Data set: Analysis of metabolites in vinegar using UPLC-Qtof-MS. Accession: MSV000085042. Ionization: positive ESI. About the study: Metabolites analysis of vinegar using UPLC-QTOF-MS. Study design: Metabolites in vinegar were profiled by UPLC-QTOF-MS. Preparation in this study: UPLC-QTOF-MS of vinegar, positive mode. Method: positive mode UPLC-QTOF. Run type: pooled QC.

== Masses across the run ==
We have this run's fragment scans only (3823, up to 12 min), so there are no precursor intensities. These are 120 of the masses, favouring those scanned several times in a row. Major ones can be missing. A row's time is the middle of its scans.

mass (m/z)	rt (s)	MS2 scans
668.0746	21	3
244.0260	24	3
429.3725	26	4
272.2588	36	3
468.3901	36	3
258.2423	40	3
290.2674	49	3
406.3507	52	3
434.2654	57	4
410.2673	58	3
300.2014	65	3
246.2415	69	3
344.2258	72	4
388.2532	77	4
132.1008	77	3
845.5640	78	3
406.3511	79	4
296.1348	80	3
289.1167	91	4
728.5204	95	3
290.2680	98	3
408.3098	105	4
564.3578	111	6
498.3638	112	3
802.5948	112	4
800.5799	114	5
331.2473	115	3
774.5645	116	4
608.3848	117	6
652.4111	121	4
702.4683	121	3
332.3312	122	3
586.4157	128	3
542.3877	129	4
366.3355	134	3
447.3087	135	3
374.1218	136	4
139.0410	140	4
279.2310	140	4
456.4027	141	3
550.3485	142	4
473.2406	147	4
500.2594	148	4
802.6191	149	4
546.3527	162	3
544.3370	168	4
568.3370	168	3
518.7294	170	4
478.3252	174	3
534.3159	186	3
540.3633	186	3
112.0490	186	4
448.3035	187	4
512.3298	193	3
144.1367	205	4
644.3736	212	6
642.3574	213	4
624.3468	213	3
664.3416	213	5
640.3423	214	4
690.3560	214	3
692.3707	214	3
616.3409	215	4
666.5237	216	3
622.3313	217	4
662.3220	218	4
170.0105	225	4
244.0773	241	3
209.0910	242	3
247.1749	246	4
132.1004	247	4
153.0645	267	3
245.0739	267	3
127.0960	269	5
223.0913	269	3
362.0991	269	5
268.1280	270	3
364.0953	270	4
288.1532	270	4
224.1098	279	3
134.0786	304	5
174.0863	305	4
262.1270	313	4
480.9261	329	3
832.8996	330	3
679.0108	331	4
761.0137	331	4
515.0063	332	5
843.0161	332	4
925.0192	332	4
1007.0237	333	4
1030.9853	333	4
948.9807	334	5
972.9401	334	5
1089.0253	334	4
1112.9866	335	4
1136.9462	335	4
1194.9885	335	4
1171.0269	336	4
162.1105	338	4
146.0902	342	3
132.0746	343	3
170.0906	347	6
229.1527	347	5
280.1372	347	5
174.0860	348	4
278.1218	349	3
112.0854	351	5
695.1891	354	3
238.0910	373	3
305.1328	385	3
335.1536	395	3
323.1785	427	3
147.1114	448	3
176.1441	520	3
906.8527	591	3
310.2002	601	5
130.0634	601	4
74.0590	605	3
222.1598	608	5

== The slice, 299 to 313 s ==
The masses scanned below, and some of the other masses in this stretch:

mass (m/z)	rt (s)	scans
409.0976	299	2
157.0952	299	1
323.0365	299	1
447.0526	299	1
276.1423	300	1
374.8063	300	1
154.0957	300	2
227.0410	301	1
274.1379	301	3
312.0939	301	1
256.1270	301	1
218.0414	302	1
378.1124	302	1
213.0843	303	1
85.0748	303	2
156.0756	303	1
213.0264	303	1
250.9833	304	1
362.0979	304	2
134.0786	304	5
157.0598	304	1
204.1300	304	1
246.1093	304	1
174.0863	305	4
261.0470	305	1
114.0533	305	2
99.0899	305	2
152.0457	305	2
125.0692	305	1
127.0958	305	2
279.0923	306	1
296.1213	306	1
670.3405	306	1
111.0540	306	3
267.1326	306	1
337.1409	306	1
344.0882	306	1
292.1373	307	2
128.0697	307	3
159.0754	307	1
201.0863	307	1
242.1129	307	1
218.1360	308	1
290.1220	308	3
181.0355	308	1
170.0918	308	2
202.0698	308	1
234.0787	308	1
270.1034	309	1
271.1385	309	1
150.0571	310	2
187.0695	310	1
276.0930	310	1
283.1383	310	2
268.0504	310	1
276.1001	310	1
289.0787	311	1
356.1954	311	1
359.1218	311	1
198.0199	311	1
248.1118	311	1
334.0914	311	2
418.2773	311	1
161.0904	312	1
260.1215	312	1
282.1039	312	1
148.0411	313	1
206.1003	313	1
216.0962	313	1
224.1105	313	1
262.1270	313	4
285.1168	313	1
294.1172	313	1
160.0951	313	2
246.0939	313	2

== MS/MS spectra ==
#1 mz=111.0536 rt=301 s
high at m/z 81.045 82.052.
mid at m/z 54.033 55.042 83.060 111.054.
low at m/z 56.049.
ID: C5H7N2O+; most likely C5H6N2O as [M+H]+. No structure assigned.
Annotated peaks:
54.033 C3H4N+ (loss of C2H3NO)
56.049 C3H6N+ (loss of C2HNO)
81.045 C4H5N2+ (loss of CH2O)
83.060 C4H7N2+ (loss of CO)
111.054 C5H7N2O+ (precursor)
Possible structures for C5H6N2O [M+H]+ (probability):
49% Imidazole-4-acetaldehyde, O=CCc1c[nH]cn1
51% none of these

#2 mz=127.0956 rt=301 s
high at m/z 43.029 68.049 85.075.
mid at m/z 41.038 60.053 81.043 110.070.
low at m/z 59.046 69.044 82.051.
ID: C5H11N4+; most likely C5H10N4 as [M+H]+. No structure assigned.
Annotated peaks:
41.038 C3H5+ (loss of C2H6N4)
68.049 C4H6N+ (loss of CH5N3)
81.043 C4H5N2+ (loss of CH6N2)
85.075 C4H9N2+ (loss of CH2N2)
110.070 C5H8N3+ (loss of NH3)
Possible structures for C5H10N4 [M+H]+ (probability):
31% 2-(3-cyanopropyl)guanidine, N#CCCCN=C(N)N
3% CC1CC=NN1C(=N)N (in silico)
66% none of these

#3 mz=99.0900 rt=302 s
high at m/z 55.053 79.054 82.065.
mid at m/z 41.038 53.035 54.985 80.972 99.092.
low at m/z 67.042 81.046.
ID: C5H11N2+; most likely C5H10N2 as [M+H]+. No structure assigned.
Annotated peaks:
41.038 C3H5+ (loss of C2H6N2)
55.053 C4H7+ (loss of CH4N2)
82.065 C5H8N+ (loss of NH3)
99.092 C5H11N2+ (precursor)

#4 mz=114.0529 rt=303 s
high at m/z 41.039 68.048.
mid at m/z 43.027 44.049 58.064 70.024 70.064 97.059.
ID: Composition C5H8NO2+; not identified further. Possibly formed in the source.
Annotated peaks:
41.039 C3H5+ (loss of C2H3NO2)
44.049 C2H6N+ (loss of C3H2O2)
58.064 C3H8N+ (loss of C2O2)
68.048 C4H6N+ (loss of CH2O2)
70.064 C4H8N+ (loss of CO2)

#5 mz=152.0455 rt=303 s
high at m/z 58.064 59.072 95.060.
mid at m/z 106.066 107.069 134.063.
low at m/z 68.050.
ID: By mass alone: 58.064 C3H8N+.

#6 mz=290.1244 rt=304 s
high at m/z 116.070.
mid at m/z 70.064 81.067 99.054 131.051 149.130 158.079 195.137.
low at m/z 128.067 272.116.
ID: By mass alone: 116.070 C5H10NO2+, 70.064 C4H8N+.

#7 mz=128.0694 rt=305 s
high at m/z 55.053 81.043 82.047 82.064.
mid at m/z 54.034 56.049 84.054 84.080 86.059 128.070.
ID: C6H10NO2+; most likely C6H9NO2 as [M+H]+. No structure assigned.
Annotated peaks:
54.034 C3H4N+ (loss of C3H6O2)
55.053 C4H7+ (loss of C2H3NO2)
56.049 C3H6N+ (loss of C3H4O2)
82.064 C5H8N+ (loss of CH2O2)
84.080 C5H10N+ (loss of CO2)
86.059 C4H8NO+ (loss of C2H2O)
128.070 C6H10NO2+ (precursor)

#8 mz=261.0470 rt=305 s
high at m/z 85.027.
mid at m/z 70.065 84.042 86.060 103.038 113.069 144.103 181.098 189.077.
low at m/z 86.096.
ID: By mass alone: 103.038 C4H7O3+, 86.060 C4H8NO+, 70.065 C4H8N+.

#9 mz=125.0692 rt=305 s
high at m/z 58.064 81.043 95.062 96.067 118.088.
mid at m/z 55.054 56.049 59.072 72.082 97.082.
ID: Ion formula probably C6H9N2O+. This spectrum alone may not be enough to confirm it.
Annotated peaks:
55.054 C4H7+ (loss of C2H2N2O)
56.049 C3H6N+ (loss of C3H3NO)
58.064 C3H8N+ (loss of C3HNO)
81.043 C4H5N2+ (loss of C2H4O)

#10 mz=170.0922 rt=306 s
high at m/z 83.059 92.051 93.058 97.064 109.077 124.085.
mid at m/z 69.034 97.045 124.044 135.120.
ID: C7H12N3O2+; most likely C7H11N3O2 as [M+H]+. No structure assigned.
Annotated peaks:
69.034 C4H5O+
83.059 C4H7N2+ (loss of C3H5NO2)
97.064 C6H9O+ (loss of CH3N3O)
109.077 C6H9N2+ (loss of CH3NO2)
124.085 C6H10N3+ (loss of CH2O2)
Possible structures for C7H11N3O2 [M+H]+ (probability):
9% 1-Methyl-L-histidine, Cn1cnc(CC(N)C(=O)O)c1
4% 2-[(1-methylimidazol-4-yl)amino]propanoic acid, CC(Nc1cn(C)cn1)C(=O)O
3% 2-amino-3-(1H-imidazol-2-yl)-2-methylpropanoic acid, CC(N)(Cc1ncc[nH]1)C(=O)O
84% none of these

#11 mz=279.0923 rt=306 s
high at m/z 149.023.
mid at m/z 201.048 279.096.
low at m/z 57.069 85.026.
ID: Composition C11H16N2NaO5+; not identified further. Another ion of the same compound would help confirm this.
Annotated peaks:
57.069 C4H9+
149.023 C8H5O3+
201.048 C5H10N2NaO5+ (loss of C6H6)
279.096 C11H16N2NaO5+ (precursor)

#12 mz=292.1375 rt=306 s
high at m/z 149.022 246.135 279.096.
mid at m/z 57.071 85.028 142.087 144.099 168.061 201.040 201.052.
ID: Precursor loses CH2O2 to 246.135. By mass alone: 142.087 C7H12NO2+, 57.071 C4H9+.

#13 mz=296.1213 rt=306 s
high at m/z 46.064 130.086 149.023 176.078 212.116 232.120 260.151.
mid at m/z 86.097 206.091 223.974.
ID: C11H19N3NaO5+; most likely C11H19N3O5 as [M+Na]+. No structure assigned. Another ion of the same compound would help confirm this.
Annotated peaks:
46.064 C2H8N+
86.097 C5H12N+
130.086 C6H12NO2+
149.023 C8H5O3+
176.078 C7H11N3NaO+
206.091 C10H12N3O2+

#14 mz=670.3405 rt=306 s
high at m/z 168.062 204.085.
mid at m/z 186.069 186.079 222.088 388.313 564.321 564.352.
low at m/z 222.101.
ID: Not annotated.

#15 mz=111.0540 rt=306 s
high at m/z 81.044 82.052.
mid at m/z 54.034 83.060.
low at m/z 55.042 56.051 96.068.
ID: C5H7N2O+; most likely C5H6N2O as [M+H]+. No structure assigned.
Annotated peaks:
54.034 C3H4N+ (loss of C2H3NO)
81.044 C4H5N2+ (loss of CH2O)
83.060 C4H7N2+ (loss of CO)
Possible structures for C5H6N2O [M+H]+ (probability):
49% Imidazole-4-acetaldehyde, O=CCc1c[nH]cn1
51% none of these

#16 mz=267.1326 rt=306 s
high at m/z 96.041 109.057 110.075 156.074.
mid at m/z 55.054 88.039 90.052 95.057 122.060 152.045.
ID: By mass alone: 88.039 C3H6NO2+, 55.054 C4H7+.

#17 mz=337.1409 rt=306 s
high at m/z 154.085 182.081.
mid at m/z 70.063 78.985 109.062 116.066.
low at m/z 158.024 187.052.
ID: Ion formula probably C13H25N2O6S+.
Annotated peaks:
70.063 C4H8N+
78.985 CH3O2S+
109.062 C7H9O+
154.085 C8H12NO2+
182.081 C9H12NO3+
187.052 C7H11N2O2S+

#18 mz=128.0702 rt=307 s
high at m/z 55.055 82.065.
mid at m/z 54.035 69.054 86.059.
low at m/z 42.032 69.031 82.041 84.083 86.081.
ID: Composition C6H10NO2+; not identified further.
Annotated peaks:
54.035 C3H4N+ (loss of C3H6O2)
55.055 C4H7+ (loss of C2H3NO2)
82.065 C5H8N+ (loss of CH2O2)
86.059 C4H8NO+ (loss of C2H2O)
Possible structures (probability):
31% O=C(O)C1=NCCCC1 as [M+H]+
7% Isoguvacine, O=C(O)C1=CCNCC1 as [M+H]+
4% O=C(O)C1CCC(O)CN1 as [M+H-H2O]+
4% 4-Methylene-proline, C=C1CNC(C(=O)O)C1 as [M+H]+
54% none of these

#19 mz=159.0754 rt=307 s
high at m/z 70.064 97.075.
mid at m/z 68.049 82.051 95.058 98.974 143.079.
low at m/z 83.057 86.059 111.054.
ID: C6H11N2O3+; most likely C6H10N2O3 as [M+H]+. No structure assigned.
Annotated peaks:
68.049 C4H6N+ (loss of C2H5NO3)
70.064 C4H8N+ (loss of C2H3NO3)
95.058 C5H7N2+ (loss of CH2O2 + H2O)
97.075 C5H9N2+ (loss of CH2O3)
111.054 C5H7N2O+ (loss of CH4O2)

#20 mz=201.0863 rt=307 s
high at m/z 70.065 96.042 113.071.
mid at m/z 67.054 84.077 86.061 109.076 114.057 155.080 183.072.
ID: C8H13N2O4+; most likely C8H12N2O4 as [M+H]+. No structure assigned.
Annotated peaks:
67.054 C5H7+
70.065 C4H8N+
86.061 C4H8NO+
96.042 C5H6NO+
109.076 C6H9N2+ (loss of C2H4O4)
113.071 C5H9N2O+ (loss of C3H4O3)
155.080 C7H11N2O2+ (loss of CH2O2)
Possible structures for C8H12N2O4 [M+H]+ (probability):
15% Dihydroclavaminic acid, NCCC1OC2CC(=O)N2C1C(=O)O
7% NC(CC1CN2C(=O)CC2O1)C(=O)O
78% none of these

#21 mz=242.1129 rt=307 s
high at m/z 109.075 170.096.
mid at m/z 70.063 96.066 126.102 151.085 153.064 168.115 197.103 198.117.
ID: C10H16N3O4+; most likely C10H15N3O4 as [M+H]+. No structure assigned.
Annotated peaks:
70.063 C4H8N+
109.075 C6H9N2+
126.102 C6H12N3+
151.085 C8H11N2O+ (loss of C2H5NO3)
153.064 C7H9N2O2+ (loss of C3H7NO2)

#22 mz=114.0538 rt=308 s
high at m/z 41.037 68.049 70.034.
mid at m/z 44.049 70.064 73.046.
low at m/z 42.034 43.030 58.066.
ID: Composition C5H8NO2+; not identified further. Possibly formed in the source.
Annotated peaks:
41.037 C3H5+ (loss of C2H3NO2)
42.034 C2H4N+ (loss of C3H4O2)
44.049 C2H6N+ (loss of C3H2O2)
68.049 C4H6N+ (loss of CH2O2)
70.064 C4H8N+ (loss of CO2)

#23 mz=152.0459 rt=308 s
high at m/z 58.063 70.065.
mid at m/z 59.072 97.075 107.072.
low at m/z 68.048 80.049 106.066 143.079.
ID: By mass alone: 70.065 C4H8N+, 58.063 C3H8N+. Candidate ion formulas, none certain: C4H11NO3P+, score 0.21.

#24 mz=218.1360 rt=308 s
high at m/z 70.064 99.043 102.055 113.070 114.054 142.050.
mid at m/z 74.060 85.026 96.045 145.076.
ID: By mass alone: 74.060 C3H8NO+, 70.064 C4H8N+.

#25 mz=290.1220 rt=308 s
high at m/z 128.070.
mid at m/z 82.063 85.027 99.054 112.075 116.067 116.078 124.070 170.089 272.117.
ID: Ion formula probably C12H20NO7+.
Annotated peaks:
82.063 C5H8N+
85.027 C4H5O2+
112.075 C6H10NO+
128.070 C6H10NO2+

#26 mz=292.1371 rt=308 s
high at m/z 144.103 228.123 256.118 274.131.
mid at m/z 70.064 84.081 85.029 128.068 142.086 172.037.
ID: Precursor loses 2 H2O to 256.118, CH2O2 + H2O to 228.123. By mass alone: 144.103 C7H14NO2+, 85.029 C4H5O2+, 84.081 C5H10N+, 70.064 C4H8N+.

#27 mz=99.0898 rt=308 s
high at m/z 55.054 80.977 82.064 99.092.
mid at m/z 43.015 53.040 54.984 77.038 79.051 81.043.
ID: C5H11N2+; most likely C5H10N2 as [M+H]+. No structure assigned.
Annotated peaks:
53.040 C4H5+ (loss of CH6N2)
55.054 C4H7+ (loss of CH4N2)
82.064 C5H8N+ (loss of NH3)
99.092 C5H11N2+ (precursor)

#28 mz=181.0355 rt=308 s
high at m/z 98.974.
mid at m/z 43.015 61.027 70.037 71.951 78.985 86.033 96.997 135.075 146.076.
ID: By mass alone: 61.027 C2H5O2+.

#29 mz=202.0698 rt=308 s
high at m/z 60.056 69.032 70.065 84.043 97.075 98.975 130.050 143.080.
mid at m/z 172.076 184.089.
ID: Ion formula probably C8H12NO5+.

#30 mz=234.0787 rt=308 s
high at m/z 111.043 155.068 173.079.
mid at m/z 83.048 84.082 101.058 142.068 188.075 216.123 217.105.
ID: Precursor loses CH2O2 to 188.075. Candidate ion formulas, none certain: C9H16NO4S+, score 0.84. Top candidate: [M+H]+ of C9H15NO4S. If C9H16NO4S+: fragments: 188.075 C8H14NO2S+, 173.079 C8H13O4+, 155.068 C8H11O3+, 142.068 C7H12NS+, 111.043 C6H7O2+, 101.058 C5H9O2+, 84.082 C5H10N+, 83.048 C5H7O+.

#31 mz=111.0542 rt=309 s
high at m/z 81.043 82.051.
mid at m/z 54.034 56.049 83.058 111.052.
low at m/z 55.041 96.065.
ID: C5H7N2O+; most likely C5H6N2O as [M+H]+. No structure assigned. Class: Azoles.
Annotated peaks:
54.034 C3H4N+ (loss of C2H3NO)
56.049 C3H6N+ (loss of C2HNO)
81.043 C4H5N2+ (loss of CH2O)
83.058 C4H7N2+ (loss of CO)
Possible structures for C5H6N2O [M+H]+ (probability):
49% Imidazole-4-acetaldehyde, O=CCc1c[nH]cn1
51% none of these

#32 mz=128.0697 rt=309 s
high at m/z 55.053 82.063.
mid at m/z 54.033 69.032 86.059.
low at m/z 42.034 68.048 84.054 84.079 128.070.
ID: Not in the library, but it fragments like Proline (O=C(O)C1CCCN1) offset by +12.0000 = +C. Formula C6H9NO2, [M+H]+. The formula is firmer than the structure.
Annotated peaks:
42.034 C2H4N+ (loss of C4H6O2)
54.033 C3H4N+ (loss of C3H6O2)
55.053 C4H7+ (loss of C2H3NO2)
68.048 C4H6N+ (loss of C2H4O2)
82.063 C5H8N+ (loss of CH2O2)
128.070 C6H10NO2+ (precursor)

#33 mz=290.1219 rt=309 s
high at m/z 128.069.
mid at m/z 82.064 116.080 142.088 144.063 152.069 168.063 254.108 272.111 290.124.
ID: Precursor loses C6H10O5 to 128.069.

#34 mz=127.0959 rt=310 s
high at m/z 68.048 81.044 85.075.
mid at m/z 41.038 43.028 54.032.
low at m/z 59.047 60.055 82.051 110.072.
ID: Composition C5H11N4+; not identified further. Class: Organonitrogen compounds.
Annotated peaks:
41.038 C3H5+ (loss of C2H6N4)
54.032 C3H4N+ (loss of C2H7N3)
68.048 C4H6N+ (loss of CH5N3)
81.044 C4H5N2+ (loss of CH6N2)
85.075 C4H9N2+ (loss of CH2N2)
110.072 C5H8N3+ (loss of NH3)

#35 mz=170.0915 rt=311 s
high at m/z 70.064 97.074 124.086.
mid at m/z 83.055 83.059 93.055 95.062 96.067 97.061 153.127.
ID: C7H12N3O2+; most likely C7H11N3O2 as [M+H]+. No structure assigned. Class: Carboxylic acids and derivatives.
Annotated peaks:
70.064 C4H8N+
83.059 C4H7N2+ (loss of C3H5NO2)
97.074 C5H9N2+ (loss of C2H3NO2)
124.086 C6H10N3+ (loss of CH2O2)
Possible structures (probability):
44% 1-Methyl-L-histidine, Cn1cnc(CC(N)C(=O)O)c1 as [M+H]+
8% 3-methylhistidine, C[n+]1c[nH]cc1CC(N)C(=O)O as [M+H]+
3% N-Methylhistidine, CNC(Cc1cnc[nH]1)C(=O)O as [M+H]+
45% none of these

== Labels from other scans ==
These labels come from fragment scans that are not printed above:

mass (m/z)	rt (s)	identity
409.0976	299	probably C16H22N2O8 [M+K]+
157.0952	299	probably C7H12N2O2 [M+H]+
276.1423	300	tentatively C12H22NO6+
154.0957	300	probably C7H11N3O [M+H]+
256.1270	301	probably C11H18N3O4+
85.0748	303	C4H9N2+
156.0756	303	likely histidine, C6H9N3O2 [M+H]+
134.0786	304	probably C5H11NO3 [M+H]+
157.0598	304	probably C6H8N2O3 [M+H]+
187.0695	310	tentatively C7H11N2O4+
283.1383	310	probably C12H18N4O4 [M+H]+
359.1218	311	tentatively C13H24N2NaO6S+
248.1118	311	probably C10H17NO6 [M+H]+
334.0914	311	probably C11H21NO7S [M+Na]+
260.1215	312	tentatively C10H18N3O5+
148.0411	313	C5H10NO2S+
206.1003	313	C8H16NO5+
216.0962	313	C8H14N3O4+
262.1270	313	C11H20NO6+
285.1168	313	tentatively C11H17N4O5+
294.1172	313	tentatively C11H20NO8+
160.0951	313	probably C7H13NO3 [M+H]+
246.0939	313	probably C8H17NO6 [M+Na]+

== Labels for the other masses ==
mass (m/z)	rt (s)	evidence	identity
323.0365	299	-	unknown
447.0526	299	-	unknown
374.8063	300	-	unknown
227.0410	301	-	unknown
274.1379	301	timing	probably [M+H]+ of the molecule that gives 296.1213 (C11H19N3O5)
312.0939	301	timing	probably [M+K]+ of the molecule that gives 296.1213 (C11H19N3O5)
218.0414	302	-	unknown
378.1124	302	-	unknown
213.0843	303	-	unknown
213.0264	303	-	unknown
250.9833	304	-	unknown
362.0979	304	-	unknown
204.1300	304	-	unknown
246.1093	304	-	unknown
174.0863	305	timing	probably [M+NH4]+ of the molecule that gives 157.0598 (C6H8N2O3)
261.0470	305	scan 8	unknown
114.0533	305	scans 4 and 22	probably C5H8NO2+
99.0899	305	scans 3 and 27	probably C5H10N2 [M+H]+
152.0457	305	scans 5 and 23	unknown
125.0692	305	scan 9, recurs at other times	tentatively C6H9N2O+ (perhaps background, or a peak's tail)
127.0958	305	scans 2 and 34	probably C5H10N4 [M+H]+
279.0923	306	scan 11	probably C11H16N2NaO5+
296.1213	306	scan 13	probably C11H19N3O5 [M+Na]+
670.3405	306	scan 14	unknown
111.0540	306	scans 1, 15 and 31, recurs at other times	probably C5H6N2O [M+H]+ (perhaps background, or a peak's tail)
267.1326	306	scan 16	unknown
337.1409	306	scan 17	tentatively C13H25N2O6S+
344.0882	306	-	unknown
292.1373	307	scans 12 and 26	unknown
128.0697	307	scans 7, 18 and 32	probably C6H9NO2 [M+H]+
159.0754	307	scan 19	probably C6H10N2O3 [M+H]+
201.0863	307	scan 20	probably C8H12N2O4 [M+H]+
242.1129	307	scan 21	probably C10H15N3O4 [M+H]+
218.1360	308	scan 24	unknown
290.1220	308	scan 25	tentatively C12H20NO7+
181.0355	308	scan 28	unknown
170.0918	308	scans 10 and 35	probably C7H11N3O2 [M+H]+
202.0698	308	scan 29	tentatively C8H12NO5+
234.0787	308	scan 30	unknown
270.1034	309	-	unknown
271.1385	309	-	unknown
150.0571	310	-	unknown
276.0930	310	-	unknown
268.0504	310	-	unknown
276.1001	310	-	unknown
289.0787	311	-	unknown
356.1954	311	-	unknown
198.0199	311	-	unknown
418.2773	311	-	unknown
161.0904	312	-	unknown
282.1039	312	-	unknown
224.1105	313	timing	probably [M+H]+ of the molecule that gives 246.0939 (C8H17NO6)

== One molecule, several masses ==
- At 304 s, 2 masses probably come from one molecule, C6H8N2O3: 157.0598 [M+H]+ and 174.0863 [M+NH4]+.
- At 306 s, 3 masses probably come from one molecule, C11H19N3O5: 296.1213 [M+Na]+, 274.1379 [M+H]+ and 312.0939 [M+K]+.
- At 313 s, 2 masses probably come from one molecule, C8H17NO6: 246.0939 [M+Na]+ and 224.1105 [M+H]+.